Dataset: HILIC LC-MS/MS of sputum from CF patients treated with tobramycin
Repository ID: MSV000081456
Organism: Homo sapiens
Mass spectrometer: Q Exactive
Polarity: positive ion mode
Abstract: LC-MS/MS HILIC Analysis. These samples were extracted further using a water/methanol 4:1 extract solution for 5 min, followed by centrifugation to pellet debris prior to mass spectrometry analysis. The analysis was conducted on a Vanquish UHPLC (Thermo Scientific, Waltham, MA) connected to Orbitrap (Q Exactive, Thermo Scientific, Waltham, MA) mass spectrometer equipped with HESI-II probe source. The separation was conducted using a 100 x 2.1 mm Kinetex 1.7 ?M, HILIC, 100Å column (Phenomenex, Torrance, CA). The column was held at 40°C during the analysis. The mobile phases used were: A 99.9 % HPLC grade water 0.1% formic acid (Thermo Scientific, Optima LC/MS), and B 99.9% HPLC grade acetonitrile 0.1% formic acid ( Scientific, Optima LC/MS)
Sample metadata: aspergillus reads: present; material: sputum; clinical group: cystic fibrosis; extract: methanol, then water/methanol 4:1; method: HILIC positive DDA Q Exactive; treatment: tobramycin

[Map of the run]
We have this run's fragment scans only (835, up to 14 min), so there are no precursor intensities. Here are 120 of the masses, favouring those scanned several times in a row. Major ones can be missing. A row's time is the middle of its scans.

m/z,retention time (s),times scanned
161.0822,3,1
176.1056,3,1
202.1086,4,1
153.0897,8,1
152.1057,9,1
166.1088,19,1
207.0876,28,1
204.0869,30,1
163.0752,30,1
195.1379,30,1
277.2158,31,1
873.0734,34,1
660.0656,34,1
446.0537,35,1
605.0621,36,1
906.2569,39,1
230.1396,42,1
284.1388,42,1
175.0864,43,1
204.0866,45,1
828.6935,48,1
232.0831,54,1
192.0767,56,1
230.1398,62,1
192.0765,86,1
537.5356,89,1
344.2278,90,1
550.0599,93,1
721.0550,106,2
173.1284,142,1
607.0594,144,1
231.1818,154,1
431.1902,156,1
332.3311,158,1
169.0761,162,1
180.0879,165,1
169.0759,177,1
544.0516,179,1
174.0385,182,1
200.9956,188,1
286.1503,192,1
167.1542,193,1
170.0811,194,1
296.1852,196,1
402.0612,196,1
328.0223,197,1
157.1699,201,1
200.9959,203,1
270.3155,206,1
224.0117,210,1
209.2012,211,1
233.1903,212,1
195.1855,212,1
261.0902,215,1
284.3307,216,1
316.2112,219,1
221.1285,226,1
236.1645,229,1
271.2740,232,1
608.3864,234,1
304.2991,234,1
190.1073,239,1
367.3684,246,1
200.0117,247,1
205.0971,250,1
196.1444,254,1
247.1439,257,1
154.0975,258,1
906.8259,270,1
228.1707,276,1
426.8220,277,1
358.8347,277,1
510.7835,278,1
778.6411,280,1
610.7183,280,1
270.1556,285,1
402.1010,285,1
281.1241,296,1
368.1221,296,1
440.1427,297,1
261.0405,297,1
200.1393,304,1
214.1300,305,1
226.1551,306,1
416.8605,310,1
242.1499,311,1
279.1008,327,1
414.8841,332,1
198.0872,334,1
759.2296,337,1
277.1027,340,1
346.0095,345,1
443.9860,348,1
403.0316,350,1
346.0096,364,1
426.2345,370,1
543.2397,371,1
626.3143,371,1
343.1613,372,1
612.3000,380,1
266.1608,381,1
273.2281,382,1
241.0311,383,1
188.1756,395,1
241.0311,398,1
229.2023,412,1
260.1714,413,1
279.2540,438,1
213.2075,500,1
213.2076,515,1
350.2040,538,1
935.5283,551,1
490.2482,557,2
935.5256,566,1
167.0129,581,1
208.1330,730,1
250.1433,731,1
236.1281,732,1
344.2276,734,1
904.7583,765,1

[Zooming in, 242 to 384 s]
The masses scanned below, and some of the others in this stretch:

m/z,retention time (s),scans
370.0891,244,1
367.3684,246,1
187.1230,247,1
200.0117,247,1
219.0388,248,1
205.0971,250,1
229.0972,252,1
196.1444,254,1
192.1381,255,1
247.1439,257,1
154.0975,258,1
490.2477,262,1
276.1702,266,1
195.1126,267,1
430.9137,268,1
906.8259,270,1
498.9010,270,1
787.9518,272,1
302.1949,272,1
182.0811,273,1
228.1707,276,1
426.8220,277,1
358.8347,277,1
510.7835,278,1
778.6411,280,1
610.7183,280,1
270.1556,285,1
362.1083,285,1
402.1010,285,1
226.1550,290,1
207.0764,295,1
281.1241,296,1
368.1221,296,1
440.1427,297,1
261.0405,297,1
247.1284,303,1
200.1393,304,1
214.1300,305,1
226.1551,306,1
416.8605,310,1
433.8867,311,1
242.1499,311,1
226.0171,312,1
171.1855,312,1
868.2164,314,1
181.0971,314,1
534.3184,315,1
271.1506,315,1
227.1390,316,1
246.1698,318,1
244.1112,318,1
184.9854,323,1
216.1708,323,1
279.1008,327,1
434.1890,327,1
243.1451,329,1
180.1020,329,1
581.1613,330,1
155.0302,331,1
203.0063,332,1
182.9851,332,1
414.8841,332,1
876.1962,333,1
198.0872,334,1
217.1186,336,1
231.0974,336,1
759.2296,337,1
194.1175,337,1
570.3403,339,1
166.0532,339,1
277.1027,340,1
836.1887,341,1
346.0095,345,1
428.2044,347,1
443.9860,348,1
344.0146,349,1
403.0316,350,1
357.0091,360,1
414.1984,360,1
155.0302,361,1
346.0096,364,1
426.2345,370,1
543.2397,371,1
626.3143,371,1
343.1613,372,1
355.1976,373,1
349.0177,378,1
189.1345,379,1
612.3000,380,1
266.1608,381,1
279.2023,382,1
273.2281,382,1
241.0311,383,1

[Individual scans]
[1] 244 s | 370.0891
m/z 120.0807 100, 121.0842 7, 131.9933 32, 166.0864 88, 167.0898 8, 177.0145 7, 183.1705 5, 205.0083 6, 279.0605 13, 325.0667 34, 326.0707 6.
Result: Precursor loses CH3NO to 325.0667. Candidate ion formulas, none certain: C15H20N3O4S2+, score 0.79. If right, neutral C15H19N3O4S2, [M+H]+. If C15H20N3O4S2+: assigned ions: 325.0667 C14H17N2O3S2+, 177.0145 C5H9N2OS2+, 166.0864 C9H12NO2+, 131.9933 C4H6NS2+, 120.0807 C8H10N+. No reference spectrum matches.

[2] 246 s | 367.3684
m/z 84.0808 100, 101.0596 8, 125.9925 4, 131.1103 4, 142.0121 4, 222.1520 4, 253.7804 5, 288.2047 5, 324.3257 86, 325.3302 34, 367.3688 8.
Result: Ion formula C23H47N2O+; adduct and structure open. This ion alone may not settle the call.
Fragment ions:
84.0808 C5H10N+
324.3257 C21H42NO+
367.3688 C23H47N2O+ (precursor)

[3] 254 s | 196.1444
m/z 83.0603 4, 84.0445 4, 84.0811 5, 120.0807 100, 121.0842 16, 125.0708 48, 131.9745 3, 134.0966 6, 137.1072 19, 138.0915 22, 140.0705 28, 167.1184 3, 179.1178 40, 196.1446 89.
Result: Ion formula probably C10H18N3O+.
Fragment ions:
84.0445 C4H6NO+
84.0811 C5H10N+
120.0807 C8H10N+
125.0708 C6H9N2O+
134.0966 C9H12N+
137.1072 C8H13N2+
138.0915 C8H12NO+
179.1178 C10H15N2O+
196.1446 C10H18N3O+ (precursor)

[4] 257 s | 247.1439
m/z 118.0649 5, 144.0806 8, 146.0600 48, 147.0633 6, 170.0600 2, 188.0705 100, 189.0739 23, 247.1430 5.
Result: Ion formula C14H19N2O2+; adduct and structure open.
Fragment ions:
118.0649 C8H8N+
144.0806 C10H10N+
146.0600 C9H8NO+
188.0705 C11H10NO2+
247.1430 C14H19N2O2+ (precursor)

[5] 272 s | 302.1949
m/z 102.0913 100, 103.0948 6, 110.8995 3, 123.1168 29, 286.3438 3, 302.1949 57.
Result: Ion C15H28NO5+, likely [M+H]+ of C15H27NO5; structure open.
Ranked candidates for C15H27NO5 [M+H]+:
CC1(C)CC(OC(=O)CCC(=O)O)CC(C)(C)N1CCO, p=0.49
CCON1C(C)(C)CC(OC(=O)CCC(=O)O)CC1(C)C, p=0.10
CC(O)N1C(C)(C)CC(OC(=O)CCC(=O)O)CC1(C)C, p=0.05
none of these, p=0.36
Fragment ions:
102.0913 C5H12NO+
123.1168 C9H15+
302.1949 C15H28NO5+ (precursor)

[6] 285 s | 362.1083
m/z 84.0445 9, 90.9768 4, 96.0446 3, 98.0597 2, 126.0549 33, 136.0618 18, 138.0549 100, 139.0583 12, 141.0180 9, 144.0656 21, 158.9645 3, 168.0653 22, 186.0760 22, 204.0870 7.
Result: Ion formula C14H20NO10+; adduct and structure open.
Fragment ions:
84.0445 C4H6NO+
126.0549 C6H8NO2+
138.0549 C7H8NO2+
141.0180 C6H5O4+
144.0656 C6H10NO3+
168.0653 C8H10NO3+
186.0760 C8H12NO4+
204.0870 C8H14NO5+

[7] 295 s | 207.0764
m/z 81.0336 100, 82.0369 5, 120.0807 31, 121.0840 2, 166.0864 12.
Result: Ion formula probably C10H11N2O3+.
Ranked candidates:
1-(furan-2-ylmethyl)-5-methylpyrimidine-2,4-dione, Cc1cn(Cc2ccco2)c(=O)[nH]c1=O as [M+H]+, p=0.13
Stavudine, Cc1cn(C2C=CC(CO)O2)c(=O)nc1O as [M+H-H2O]+, p=0.03
none of these, p=0.84
Fragment ions:
81.0336 C5H5O+
120.0807 C8H10N+

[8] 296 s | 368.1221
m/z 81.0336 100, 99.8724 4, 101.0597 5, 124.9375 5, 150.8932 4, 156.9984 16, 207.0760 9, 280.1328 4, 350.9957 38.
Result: Fragments with one fitting formula: 101.0597 C5H9O2+, 81.0336 C5H5O+. No formula scored well. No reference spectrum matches.

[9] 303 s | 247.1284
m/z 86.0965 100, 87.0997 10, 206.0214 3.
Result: Ion formula probably C10H19N2O5+.
Ranked candidates for C10H18N2O5 [M+H]+:
Ile-Asp, CCC(C)C(N)C(=O)NC(CC(=O)O)C(=O)O, p=0.11
Leu-Asp, CC(C)CC(N)C(=O)NC(CC(=O)O)C(=O)O, p=0.05
Asp-Ile, CCC(C)C(NC(=O)C(N)CC(=O)O)C(=O)O, p=0.04
aspartylleucine, CC(C)CC(NC(=O)C(N)CC(=O)O)C(=O)O, p=0.04
none of these, p=0.76
Fragment ions:
86.0965 C5H12N+

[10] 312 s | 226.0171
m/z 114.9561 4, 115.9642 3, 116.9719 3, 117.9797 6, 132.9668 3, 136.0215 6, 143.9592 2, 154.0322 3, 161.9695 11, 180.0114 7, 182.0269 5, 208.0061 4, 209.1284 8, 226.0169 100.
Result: Precursor loses H2O to 208.0061, CO2 to 182.0269, CH2O2 to 180.0114. No formula scored well. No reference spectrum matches.

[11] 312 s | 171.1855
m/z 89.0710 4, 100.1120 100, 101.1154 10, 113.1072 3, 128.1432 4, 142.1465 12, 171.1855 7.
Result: Ion C10H23N2+, likely [M+H]+ of C10H22N2; structure open.
Fragment ions:
100.1120 C6H14N+
171.1855 C10H23N2+ (precursor)

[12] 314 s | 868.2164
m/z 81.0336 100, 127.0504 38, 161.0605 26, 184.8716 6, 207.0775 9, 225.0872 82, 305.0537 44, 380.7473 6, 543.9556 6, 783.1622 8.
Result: Fragments with one fitting formula: 127.0504 C5H7N2O2+, 81.0336 C5H5O+. No formula scored well. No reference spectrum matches.

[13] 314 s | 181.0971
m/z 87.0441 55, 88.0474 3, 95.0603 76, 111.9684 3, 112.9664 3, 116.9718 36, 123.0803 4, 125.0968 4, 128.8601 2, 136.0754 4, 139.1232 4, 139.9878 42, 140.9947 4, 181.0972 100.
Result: Ion formula C9H13N2O2+; adduct and structure open.
Fragment ions:
87.0441 C4H7O2+
95.0603 C5H7N2+
123.0803 C8H11O+
125.0968 C8H13O+
136.0754 C8H10NO+
181.0972 C9H13N2O2+ (precursor)

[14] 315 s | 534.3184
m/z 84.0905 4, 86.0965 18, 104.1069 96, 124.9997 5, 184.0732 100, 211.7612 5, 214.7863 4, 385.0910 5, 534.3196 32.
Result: Probably PC 18:2, C26H48NO8P, as [M+H]+.
Fragment ions:
86.0965 C5H12N+
104.1069 C5H14NO+
124.9997 C2H6O4P+
184.0732 C5H15NO4P+
534.3196 C26H49NO8P+ (precursor)

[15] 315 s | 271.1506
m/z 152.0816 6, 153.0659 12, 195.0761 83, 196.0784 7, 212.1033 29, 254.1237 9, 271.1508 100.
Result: Ion C10H19N6O3+, likely [M+H]+ of C10H18N6O3; structure open.
Ranked candidates for C10H18N6O3 [M+H]+:
N=C(N)NCCCC1NC(=O)C(CC(N)=O)NC1=O (in silico), p=0.13
none of these, p=0.87
Fragment ions:
152.0816 C7H10N3O+
153.0659 C7H9N2O2+
212.1033 C9H14N3O3+
271.1508 C10H19N6O3+ (precursor)

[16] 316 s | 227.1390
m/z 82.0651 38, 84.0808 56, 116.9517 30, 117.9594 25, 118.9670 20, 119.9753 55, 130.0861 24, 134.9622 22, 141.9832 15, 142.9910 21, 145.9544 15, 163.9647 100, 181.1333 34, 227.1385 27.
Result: Ion formula probably C11H19N2O3+. This ion alone may not settle the call. Some main peaks are unassigned, so the spectrum may be mixed.

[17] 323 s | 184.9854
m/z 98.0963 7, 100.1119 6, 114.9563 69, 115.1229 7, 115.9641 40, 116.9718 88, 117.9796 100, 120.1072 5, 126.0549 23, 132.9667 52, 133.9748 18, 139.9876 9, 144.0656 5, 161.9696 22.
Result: Reads as inorganic or metal-containing ion.

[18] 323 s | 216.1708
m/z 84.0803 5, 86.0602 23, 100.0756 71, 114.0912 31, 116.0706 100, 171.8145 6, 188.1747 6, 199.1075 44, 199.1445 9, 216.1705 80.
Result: Ion formula probably C10H22N3O2+.
Fragment ions:
84.0803 C5H10N+
86.0602 C4H8NO+
100.0756 C5H10NO+
114.0912 C6H12NO+
116.0706 C5H10NO2+
188.1747 C9H22N3O+
199.1445 C10H19N2O2+
216.1705 C10H22N3O2+ (precursor)

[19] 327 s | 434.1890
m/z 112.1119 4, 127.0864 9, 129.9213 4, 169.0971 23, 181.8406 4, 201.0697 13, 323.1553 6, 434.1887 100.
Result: Ion formula probably C17H32N5O4S2+.
Fragment ions:
112.1119 C7H14N+
127.0864 C6H11N2O+
169.0971 C8H13N2O2+
434.1887 C17H32N5O4S2+ (precursor)

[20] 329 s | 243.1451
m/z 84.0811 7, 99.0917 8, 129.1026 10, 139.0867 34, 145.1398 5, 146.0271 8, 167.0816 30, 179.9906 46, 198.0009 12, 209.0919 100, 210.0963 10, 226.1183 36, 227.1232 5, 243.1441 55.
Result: Ion formula C10H19N4O3+; adduct and structure open. Some main peaks are unassigned, so the spectrum may be mixed.

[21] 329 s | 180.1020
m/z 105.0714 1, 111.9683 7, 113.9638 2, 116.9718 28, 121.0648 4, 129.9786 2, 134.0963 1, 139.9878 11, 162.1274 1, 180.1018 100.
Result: Reads as inorganic or metal-containing ion.

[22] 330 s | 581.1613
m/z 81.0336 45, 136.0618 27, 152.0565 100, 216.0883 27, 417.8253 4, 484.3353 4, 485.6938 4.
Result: Ion C20H26N10O9P+, likely [M+H]+ of C20H25N10O9P; structure open. Likely class: Purine nucleotides.
Ranked candidates for C20H25N10O9P [M+H]+:
Nc1nc2c(ncn2C2CC(O)C(COP(=O)(O)OC3CC(n4cnc5c(N)ncnc54)OC3CO)O2)c(=O)[nH]1, p=0.25
Nc1nc2c(ncn2C2CC(O)C(COP(=O)(O)OCC3OC(n4cnc5c(N)ncnc54)CC3O)O2)c(=O)[nH]1, p=0.20
Nc1nc2c(ncn2C2CC(OP(=O)(O)OCC3OC(n4cnc5c(N)ncnc54)CC3O)C(CO)O2)c(=O)[nH]1, p=0.06
Nc1nc2c(ncn2C2OC(CO)CC2OP(=O)(O)OCC2OC(n3cnc4c(N)ncnc43)CC2O)c(=O)[nH]1, p=0.04
none of these, p=0.45
Fragment ions:
81.0336 C5H5O+
136.0618 C5H6N5+
152.0565 C5H6N5O+
216.0883 C10H10N5O+

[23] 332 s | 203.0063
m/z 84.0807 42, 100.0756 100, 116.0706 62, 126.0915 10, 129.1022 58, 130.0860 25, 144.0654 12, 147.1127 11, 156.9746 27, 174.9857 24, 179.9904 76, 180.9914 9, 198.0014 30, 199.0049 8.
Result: No formula scored well. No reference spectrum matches.

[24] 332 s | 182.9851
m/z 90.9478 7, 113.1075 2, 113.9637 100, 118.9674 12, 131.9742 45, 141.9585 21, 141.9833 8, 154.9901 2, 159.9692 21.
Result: Reads as inorganic or metal-containing ion.

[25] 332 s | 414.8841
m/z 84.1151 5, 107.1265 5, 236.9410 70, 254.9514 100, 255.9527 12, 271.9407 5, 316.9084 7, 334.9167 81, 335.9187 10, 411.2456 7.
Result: Reads as inorganic or metal-containing ion.

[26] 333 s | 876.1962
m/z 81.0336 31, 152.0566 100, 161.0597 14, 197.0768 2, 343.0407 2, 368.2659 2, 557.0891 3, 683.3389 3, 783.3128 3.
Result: Ion C30H40N9O18P2+, likely [M+H]+ of C30H39N9O18P2; structure open. Likely class: Pyrimidine nucleotides.
Ranked candidates for C30H39N9O18P2 [M+H]+:
Cc1cn(C2CC(OP(=O)(O)OCC3OC(n4cc(C)c(=O)[nH]c4=O)CC3OP(=O)(O)OCC3OC(n4cnc5c(=O)[nH]c(N)nc54)CC3O)C(CO)O2)c(=O)[nH]c1=O, p=0.16
Cc1cn(C2CC(O)C(COP(=O)(O)OC3CC(n4cnc5c(=O)[nH]c(N)nc54)OC3COP(=O)(O)OC3CC(n4cc(C)c(=O)[nH]c4=O)OC3CO)O2)c(=O)[nH]c1=O, p=0.12
Cc1cn(C2CC(O)C(COP(=O)(O)OC3CC(n4cc(C)c(=O)[nH]c4=O)OC3COP(=O)(O)OC3CC(n4cnc5c(=O)[nH]c(N)nc54)OC3CO)O2)c(=O)[nH]c1=O (in silico), p=0.03
none of these, p=0.69
Fragment ions:
81.0336 C5H5O+
152.0566 C5H6N5O+

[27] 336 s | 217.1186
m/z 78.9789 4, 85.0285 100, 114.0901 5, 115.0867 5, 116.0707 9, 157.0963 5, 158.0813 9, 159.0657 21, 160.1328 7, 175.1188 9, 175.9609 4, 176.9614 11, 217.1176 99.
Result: Ion formula probably C9H17N2O4+. This scan alone may not settle the call.
Ranked candidates for C9H16N2O4 [M+H]+:
2,5-Bis(acetylamino)pentanoic acid, CC(=O)NCCCC(NC(C)=O)C(=O)O, p=0.23
none of these, p=0.77
Fragment ions:
85.0285 C4H5O2+
115.0867 C5H11N2O+
116.0707 C5H10NO2+
157.0963 C7H13N2O2+
158.0813 C7H12NO3+
159.0657 C7H11O4+
217.1176 C9H17N2O4+ (precursor)

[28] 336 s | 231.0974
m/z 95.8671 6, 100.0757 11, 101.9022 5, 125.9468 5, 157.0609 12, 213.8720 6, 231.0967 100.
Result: Ion formula probably C9H15N2O5+.
Fragment ions:
100.0757 C5H10NO+
157.0609 C6H9N2O3+
231.0967 C9H15N2O5+ (precursor)

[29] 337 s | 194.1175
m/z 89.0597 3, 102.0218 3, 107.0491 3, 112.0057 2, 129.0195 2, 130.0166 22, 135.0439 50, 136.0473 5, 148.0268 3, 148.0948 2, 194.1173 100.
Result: Ion formula probably C11H16NO2+.
Ranked candidates for C11H16NO2 [M]+:
(4-carboxyphenyl)methyl-trimethylazanium, C[N+](C)(C)Cc1ccc(C(=O)O)cc1, p=0.26
none of these, p=0.74
Fragment ions:
107.0491 C7H7O+
135.0439 C8H7O2+
194.1173 C11H16NO2+ (precursor)

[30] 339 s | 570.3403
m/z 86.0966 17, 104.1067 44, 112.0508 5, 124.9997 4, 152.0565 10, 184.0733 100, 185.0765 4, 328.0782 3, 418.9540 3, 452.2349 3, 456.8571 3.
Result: Tentatively the lipid LPC 18:1;O3 (C26H52NO10P, [M+H]+).
Fragment ions:
86.0966 C5H12N+
104.1067 C5H14NO+
124.9997 C2H6O4P+
184.0733 C5H15NO4P+

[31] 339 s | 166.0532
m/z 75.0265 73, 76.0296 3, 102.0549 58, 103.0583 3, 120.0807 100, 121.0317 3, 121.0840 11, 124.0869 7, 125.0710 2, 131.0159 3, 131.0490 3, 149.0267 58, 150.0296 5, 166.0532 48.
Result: Ion formula probably C5H12NO3S+.
Fragment ions:
75.0265 C3H7S+
102.0549 C4H8NO2+
149.0267 C5H9O3S+
166.0532 C5H12NO3S+ (precursor)

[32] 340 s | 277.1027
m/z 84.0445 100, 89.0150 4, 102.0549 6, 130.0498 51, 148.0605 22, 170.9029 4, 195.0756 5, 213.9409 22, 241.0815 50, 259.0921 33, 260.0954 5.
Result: Tentatively Glu-glu, NC(CCC(=O)O)C(=O)NC(CCC(=O)O)C(=O)O or a related isomer (C10H16N2O7, [M+H]+). Likely class: Carboxylic acids and derivatives.
Fragment ions:
84.0445 C4H6NO+
102.0549 C4H8NO2+
130.0498 C5H8NO3+
148.0605 C5H10NO4+
195.0756 C9H11N2O3+
241.0815 C10H13N2O5+
259.0921 C10H15N2O6+

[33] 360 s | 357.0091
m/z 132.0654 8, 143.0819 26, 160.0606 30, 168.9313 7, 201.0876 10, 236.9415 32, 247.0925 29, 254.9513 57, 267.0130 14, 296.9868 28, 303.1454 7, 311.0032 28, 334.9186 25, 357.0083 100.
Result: Precursor loses CH2O2 to 311.0032. Fragments with one fitting formula: 143.0819 C6H11N2O2+, 132.0654 C5H10NO3+. No formula scored well. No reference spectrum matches.

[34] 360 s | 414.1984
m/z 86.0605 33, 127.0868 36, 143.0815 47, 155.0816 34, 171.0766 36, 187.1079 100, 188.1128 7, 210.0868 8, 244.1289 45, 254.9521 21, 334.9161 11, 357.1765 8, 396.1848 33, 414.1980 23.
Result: Ion formula probably C17H28N5O7+.
Fragment ions:
86.0605 C4H8NO+
127.0868 C6H11N2O+
143.0815 C6H11N2O2+
155.0816 C7H11N2O2+
171.0766 C7H11N2O3+
187.1079 C8H15N2O3+
210.0868 C9H12N3O3+
244.1289 C10H18N3O4+
357.1765 C15H25N4O6+
414.1980 C17H28N5O7+ (precursor)

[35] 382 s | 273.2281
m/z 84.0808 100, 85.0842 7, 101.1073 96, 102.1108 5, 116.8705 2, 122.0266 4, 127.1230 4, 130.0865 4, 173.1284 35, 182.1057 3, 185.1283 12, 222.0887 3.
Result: Ion formula probably C13H29N4O2+.
Ranked candidates for C13H28N4O2 [M+H]+:
3-(1,4,8,11-tetraazacyclotetradecan-1-yl)propanoic acid, O=C(O)CCN1CCCNCCNCCCNCC1, p=0.19
none of these, p=0.81
Fragment ions:
84.0808 C5H10N+
101.1073 C5H13N2+
173.1284 C8H17N2O2+
185.1283 C9H17N2O2+

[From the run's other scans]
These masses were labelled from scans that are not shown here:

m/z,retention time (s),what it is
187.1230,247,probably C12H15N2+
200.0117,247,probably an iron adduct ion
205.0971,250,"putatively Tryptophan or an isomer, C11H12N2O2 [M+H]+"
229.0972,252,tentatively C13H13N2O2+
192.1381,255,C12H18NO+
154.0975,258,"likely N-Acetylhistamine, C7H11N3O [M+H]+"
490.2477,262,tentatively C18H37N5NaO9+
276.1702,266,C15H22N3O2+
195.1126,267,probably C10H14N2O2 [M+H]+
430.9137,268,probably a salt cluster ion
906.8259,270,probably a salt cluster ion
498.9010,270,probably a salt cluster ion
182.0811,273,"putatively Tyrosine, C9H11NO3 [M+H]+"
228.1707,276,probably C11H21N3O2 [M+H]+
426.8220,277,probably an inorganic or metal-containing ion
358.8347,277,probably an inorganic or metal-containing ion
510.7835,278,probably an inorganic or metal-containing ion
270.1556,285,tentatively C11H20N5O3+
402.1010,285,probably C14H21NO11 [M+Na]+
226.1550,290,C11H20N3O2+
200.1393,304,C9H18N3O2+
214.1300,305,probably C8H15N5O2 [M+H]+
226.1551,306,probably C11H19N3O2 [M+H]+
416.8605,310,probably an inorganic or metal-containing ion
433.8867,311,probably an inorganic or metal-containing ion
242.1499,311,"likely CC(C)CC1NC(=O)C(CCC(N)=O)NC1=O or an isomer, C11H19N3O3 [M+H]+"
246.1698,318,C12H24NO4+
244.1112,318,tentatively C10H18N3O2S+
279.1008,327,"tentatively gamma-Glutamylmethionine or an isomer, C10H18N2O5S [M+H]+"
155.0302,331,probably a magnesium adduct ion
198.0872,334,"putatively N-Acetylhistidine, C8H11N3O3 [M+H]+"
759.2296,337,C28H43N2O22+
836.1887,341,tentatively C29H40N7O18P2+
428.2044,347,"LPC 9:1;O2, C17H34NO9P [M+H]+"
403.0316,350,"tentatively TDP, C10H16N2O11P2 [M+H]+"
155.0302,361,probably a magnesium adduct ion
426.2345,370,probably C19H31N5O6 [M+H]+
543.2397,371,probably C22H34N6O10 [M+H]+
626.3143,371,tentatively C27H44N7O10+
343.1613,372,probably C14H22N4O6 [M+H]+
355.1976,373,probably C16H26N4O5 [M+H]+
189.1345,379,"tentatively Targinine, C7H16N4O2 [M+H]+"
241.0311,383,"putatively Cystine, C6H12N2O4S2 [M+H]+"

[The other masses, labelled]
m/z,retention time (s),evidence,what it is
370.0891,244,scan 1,no label
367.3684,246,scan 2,probably C23H47N2O+
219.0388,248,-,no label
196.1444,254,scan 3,tentatively C10H18N3O+
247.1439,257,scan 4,C14H19N2O2+
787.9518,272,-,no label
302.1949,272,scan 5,probably C15H27NO5 [M+H]+
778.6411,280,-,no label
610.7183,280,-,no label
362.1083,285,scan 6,C14H20NO10+
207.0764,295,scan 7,tentatively C10H11N2O3+
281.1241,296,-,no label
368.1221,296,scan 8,no label
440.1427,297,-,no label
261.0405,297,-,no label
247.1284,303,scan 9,tentatively C10H19N2O5+
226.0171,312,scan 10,no label
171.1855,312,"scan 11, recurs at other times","probably C10H22N2 [M+H]+ (perhaps background, or a peak's tail)"
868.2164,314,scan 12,no label
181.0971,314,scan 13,C9H13N2O2+
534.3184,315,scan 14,"likely PC 18:2, C26H48NO8P [M+H]+"
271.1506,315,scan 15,probably C10H18N6O3 [M+H]+
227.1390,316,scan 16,tentatively C11H19N2O3+ (the spectrum may be mixed)
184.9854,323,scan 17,probably an inorganic or metal-containing ion
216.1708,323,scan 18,tentatively C10H22N3O2+
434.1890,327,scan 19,tentatively C17H32N5O4S2+
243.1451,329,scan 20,probably C10H19N4O3+ (the spectrum may be mixed)
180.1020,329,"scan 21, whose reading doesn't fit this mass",no label
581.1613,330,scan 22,probably C20H25N10O9P [M+H]+
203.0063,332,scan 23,no label
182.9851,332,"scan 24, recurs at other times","probably an inorganic or metal-containing ion (perhaps background, or a peak's tail)"
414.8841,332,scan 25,probably an inorganic or metal-containing ion
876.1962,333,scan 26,probably C30H39N9O18P2 [M+H]+
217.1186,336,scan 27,tentatively C9H17N2O4+
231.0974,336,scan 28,tentatively C9H15N2O5+
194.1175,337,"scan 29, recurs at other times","tentatively C11H16NO2+ (perhaps background, or a peak's tail)"
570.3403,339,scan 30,"tentatively LPC 18:1;O3, C26H52NO10P [M+H]+"
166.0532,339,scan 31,tentatively C5H12NO3S+
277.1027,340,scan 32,"tentatively Glu-glu or an isomer, C10H16N2O7 [M+H]+"
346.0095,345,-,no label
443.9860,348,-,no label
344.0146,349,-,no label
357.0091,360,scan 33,no label
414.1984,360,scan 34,tentatively C17H28N5O7+
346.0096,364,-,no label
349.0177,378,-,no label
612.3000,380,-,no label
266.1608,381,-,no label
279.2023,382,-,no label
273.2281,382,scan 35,tentatively C13H29N4O2+